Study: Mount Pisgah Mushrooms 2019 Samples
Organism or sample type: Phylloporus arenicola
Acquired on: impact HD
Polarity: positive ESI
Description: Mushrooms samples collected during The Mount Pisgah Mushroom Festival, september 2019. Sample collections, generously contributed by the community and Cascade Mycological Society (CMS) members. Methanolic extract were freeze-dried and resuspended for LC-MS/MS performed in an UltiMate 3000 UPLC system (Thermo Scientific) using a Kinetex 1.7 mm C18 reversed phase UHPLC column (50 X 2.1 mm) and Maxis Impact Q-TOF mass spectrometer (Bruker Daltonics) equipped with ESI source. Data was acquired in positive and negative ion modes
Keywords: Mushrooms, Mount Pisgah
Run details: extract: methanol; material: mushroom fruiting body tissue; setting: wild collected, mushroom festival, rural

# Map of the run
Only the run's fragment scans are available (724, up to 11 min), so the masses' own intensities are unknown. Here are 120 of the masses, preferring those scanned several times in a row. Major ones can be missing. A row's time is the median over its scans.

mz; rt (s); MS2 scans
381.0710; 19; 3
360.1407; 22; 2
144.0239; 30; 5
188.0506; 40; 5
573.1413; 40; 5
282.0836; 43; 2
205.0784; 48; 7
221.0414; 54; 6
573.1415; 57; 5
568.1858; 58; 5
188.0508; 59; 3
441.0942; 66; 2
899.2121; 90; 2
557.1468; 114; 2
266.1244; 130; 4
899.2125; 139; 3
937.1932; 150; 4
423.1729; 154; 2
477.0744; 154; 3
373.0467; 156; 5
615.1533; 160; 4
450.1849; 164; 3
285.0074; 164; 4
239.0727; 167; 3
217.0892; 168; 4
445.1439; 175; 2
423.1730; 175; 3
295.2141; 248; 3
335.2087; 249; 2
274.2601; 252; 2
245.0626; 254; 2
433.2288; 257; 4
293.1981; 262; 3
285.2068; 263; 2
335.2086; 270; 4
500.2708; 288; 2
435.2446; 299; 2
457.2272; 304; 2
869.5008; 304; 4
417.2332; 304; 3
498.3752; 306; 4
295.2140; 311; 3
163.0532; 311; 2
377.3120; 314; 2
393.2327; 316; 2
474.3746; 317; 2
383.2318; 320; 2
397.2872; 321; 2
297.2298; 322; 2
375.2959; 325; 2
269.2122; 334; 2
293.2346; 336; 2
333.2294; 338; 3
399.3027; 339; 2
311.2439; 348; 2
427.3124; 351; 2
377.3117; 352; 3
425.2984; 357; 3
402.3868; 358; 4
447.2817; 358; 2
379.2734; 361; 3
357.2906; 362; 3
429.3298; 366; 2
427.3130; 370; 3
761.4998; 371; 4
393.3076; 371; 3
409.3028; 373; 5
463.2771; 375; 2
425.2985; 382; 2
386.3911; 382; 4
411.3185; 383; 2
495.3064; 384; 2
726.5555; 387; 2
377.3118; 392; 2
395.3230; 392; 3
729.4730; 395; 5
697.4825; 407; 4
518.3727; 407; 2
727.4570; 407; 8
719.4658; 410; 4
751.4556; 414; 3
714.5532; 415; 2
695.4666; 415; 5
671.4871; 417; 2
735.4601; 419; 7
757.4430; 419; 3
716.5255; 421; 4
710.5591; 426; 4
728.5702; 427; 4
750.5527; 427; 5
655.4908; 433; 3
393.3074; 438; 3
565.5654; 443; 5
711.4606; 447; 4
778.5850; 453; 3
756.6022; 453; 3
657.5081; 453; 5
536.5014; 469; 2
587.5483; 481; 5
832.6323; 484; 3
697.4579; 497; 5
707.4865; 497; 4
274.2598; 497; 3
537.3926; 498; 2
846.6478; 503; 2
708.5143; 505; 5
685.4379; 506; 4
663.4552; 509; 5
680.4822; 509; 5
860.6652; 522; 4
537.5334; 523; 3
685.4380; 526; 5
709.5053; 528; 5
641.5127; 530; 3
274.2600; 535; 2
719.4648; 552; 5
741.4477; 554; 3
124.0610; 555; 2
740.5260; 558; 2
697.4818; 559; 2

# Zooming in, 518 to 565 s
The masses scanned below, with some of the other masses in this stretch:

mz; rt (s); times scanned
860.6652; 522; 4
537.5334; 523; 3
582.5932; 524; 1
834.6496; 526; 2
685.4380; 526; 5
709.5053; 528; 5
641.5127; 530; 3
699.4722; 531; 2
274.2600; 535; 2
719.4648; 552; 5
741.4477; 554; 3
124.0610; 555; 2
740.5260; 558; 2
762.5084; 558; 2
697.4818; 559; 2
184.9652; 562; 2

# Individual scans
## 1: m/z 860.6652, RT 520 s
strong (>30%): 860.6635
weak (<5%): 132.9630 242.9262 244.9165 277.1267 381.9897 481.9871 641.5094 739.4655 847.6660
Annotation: Best ion formula, uncertain: C49H91NNaO9+. Another ion of the same compound would help confirm this.

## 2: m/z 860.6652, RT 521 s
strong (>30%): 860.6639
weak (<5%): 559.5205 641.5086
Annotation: A weak lead: HexCer 43:3;O3, C49H91NO9, [M+Na]+. Another ion of the same compound would help confirm this.
Peaks:
641.5086 C39H70NaO5+
860.6639 precursor

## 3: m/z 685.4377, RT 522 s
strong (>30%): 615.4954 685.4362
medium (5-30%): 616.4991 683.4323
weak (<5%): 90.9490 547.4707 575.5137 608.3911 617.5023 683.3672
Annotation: Best ion formula, uncertain: C42H63NaO4P+. Another ion of the same compound would help confirm this. Much of the strong signal is not assigned to this ion.

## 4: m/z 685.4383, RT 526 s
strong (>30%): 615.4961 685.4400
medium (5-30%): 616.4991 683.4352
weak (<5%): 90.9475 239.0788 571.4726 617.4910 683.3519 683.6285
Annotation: Best ion formula, uncertain: C42H63NaO4P+. Another ion of the same compound would help confirm this.

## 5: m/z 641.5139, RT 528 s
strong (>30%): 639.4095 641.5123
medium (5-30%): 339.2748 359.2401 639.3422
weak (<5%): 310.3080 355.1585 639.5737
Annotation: Best ion formula, uncertain: C39H70NaO5+. A better scan would help confirm this.

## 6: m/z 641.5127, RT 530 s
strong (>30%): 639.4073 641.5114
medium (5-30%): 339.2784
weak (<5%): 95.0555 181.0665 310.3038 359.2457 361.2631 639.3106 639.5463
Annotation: Best ion formula, uncertain: C39H70NaO5+. A better scan would help confirm this.

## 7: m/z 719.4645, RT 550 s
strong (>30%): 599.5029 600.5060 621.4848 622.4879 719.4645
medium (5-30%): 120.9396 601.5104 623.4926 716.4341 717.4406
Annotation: A weak lead: PA 36:4, C39H69O8P, [M+Na]+.
Peaks:
599.5029 C37H68NaO4+
621.4848 C39H66NaO4+ (H3PO4 lost)
719.4645 precursor

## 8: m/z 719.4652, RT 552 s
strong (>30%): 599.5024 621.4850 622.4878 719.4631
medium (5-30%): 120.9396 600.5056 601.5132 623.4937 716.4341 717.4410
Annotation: A weak lead: PA 36:4, C39H69O8P, [M+Na]+.
Peaks:
599.5024 C37H68NaO4+
621.4850 C39H66NaO4+ (H3PO4 lost)
719.4631 precursor

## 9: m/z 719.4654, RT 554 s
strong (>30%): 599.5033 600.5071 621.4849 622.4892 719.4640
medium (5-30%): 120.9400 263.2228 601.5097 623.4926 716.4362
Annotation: A weak lead: PA 36:4, C39H69O8P, [M+Na]+.
Peaks:
263.2228 C14H31O4+
599.5033 C37H68NaO4+
621.4849 C39H66NaO4+ (H3PO4 lost)
719.4640 precursor

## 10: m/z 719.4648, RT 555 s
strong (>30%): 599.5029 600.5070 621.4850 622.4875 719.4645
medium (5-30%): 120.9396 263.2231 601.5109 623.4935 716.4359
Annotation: A weak lead: PA 36:4, C39H69O8P, [M+Na]+.
Peaks:
263.2231 C14H31O4+
599.5029 C37H68NaO4+
621.4850 C39H66NaO4+ (H3PO4 lost)
719.4645 precursor

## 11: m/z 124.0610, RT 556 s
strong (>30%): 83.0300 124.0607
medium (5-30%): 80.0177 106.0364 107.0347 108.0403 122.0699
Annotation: Best ion formula, uncertain: C3H10NO4+. A better scan would help confirm this.

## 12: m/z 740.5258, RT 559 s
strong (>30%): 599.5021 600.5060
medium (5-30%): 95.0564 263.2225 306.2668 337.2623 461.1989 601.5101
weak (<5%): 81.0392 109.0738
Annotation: Lipid: PE 36:4 (C41H74NO8P, [M+H]+).
Peaks:
263.2225 C14H31O4+
599.5021 C39H67O4+

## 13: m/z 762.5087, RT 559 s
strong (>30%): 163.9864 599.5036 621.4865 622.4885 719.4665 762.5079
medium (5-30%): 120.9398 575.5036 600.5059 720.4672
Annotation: Appears at about the same time as scan 12, and together they fit one molecule, C41H74NO8P, as [M+H]+ there and [M+Na]+ here. Probably PE 36:4, C41H74NO8P, as [M+Na]+. Another ion of the same compound would help confirm this.
Peaks:
720.4672 C39H70NaO8P+•
762.5079 precursor

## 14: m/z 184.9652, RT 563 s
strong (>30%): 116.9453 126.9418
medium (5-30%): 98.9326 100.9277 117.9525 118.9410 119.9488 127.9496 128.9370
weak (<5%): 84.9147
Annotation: Likely inorganic or metal-containing ion.

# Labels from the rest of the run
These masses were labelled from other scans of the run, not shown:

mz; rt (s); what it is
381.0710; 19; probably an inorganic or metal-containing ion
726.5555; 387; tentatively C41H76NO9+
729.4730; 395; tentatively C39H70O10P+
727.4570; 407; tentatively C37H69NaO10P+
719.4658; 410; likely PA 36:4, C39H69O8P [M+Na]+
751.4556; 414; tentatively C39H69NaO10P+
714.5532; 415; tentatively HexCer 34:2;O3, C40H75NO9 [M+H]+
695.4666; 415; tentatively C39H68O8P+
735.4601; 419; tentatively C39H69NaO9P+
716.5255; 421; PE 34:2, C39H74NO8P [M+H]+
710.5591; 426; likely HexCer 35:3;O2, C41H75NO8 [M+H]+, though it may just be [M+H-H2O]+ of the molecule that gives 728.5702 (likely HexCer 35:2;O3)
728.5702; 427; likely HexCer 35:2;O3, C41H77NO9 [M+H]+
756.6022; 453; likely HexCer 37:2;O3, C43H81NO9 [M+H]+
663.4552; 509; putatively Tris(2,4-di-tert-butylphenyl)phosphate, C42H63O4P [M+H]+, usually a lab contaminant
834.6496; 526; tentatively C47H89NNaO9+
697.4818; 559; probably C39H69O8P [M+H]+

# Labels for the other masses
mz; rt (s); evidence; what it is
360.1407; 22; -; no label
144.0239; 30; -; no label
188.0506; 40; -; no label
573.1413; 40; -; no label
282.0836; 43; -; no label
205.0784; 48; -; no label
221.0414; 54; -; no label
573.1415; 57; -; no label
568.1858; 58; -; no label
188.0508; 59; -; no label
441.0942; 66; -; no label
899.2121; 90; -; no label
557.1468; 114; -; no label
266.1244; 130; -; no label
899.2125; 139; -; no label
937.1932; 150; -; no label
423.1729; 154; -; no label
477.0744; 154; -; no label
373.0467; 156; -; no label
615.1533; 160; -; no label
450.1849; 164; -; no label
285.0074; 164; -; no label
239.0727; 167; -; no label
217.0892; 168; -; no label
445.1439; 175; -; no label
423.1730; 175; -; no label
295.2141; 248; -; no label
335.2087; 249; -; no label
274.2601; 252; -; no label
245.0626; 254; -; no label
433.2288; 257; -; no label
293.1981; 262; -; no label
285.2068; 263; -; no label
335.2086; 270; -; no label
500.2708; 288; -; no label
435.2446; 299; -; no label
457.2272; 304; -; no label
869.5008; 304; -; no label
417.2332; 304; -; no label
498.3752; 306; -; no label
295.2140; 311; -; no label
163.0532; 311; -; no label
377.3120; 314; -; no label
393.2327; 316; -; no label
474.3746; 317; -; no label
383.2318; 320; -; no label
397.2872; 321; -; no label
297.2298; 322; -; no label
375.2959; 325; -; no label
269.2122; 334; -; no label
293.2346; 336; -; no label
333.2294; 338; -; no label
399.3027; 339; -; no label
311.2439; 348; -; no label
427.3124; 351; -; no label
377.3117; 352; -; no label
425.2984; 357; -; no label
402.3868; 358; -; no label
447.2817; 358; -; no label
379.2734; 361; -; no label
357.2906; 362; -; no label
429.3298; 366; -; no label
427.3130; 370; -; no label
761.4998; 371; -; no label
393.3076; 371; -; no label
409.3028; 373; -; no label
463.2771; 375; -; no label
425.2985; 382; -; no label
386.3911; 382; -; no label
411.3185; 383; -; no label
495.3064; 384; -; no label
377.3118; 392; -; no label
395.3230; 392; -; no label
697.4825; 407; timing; probably [M+H]+ of the molecule that gives 719.4658 (likely PA 36:4)
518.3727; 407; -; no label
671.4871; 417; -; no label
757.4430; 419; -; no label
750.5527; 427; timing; probably [M+Na]+ of the molecule that gives 728.5702 (likely HexCer 35:2;O3)
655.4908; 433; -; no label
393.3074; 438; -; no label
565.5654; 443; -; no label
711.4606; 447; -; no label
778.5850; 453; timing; probably [M+Na]+ of the molecule that gives 756.6022 (likely HexCer 37:2;O3)
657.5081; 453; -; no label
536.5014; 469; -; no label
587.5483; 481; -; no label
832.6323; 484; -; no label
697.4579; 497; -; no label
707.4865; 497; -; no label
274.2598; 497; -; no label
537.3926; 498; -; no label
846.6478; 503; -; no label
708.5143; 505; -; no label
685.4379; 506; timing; probably [M+Na]+ of the molecule that gives 663.4552 (putatively Tris(2,4-di-tert-butylphenyl)phosphate), usually a lab contaminant
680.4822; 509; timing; probably [M+NH4]+ of the molecule that gives 663.4552 (putatively Tris(2,4-di-tert-butylphenyl)phosphate), usually a lab contaminant
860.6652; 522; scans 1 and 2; tentatively HexCer 43:3;O3, C49H91NO9 [M+Na]+
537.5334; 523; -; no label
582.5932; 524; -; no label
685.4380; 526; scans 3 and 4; tentatively C42H63NaO4P+ (the spectrum may be mixed)
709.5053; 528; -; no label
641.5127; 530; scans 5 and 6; tentatively C39H70NaO5+
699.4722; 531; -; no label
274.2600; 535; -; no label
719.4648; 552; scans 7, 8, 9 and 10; tentatively PA 36:4, C39H69O8P [M+Na]+
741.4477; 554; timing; probably [M+2Na-H]+ of the molecule that gives 719.4648 (tentatively PA 36:4)
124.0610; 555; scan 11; tentatively C3H10NO4+
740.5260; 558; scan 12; PE 36:4, C41H74NO8P [M+H]+
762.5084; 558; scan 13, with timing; probably [M+Na]+ of the molecule that gives 740.5260 (PE 36:4)
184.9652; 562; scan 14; probably an inorganic or metal-containing ion

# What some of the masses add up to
- At 410 s, 2 masses probably come from one molecule, likely PA 36:4 (C39H69O8P): 719.4658 [M+Na]+ and 697.4825 [M+H]+.
- At 427 s, 2 masses probably come from one molecule, likely HexCer 35:2;O3 (C41H77NO9): 728.5702 [M+H]+ and 750.5527 [M+Na]+.
- At 453 s, 2 masses probably come from one molecule, likely HexCer 37:2;O3 (C43H81NO9): 756.6022 [M+H]+ and 778.5850 [M+Na]+.
- At 509 s, 3 masses probably come from one molecule, putatively Tris(2,4-di-tert-butylphenyl)phosphate (C42H63O4P), usually a lab contaminant: 663.4552 [M+H]+, 685.4379 [M+Na]+ and 680.4822 [M+NH4]+.
- At 552 s, 2 masses probably come from one molecule, tentatively PA 36:4 (C39H69O8P): 719.4648 [M+Na]+ and 741.4477 [M+2Na-H]+.
- At 558 s, 2 masses probably come from one molecule, PE 36:4 (C41H74NO8P): 740.5260 [M+H]+ and 762.5084 [M+Na]+.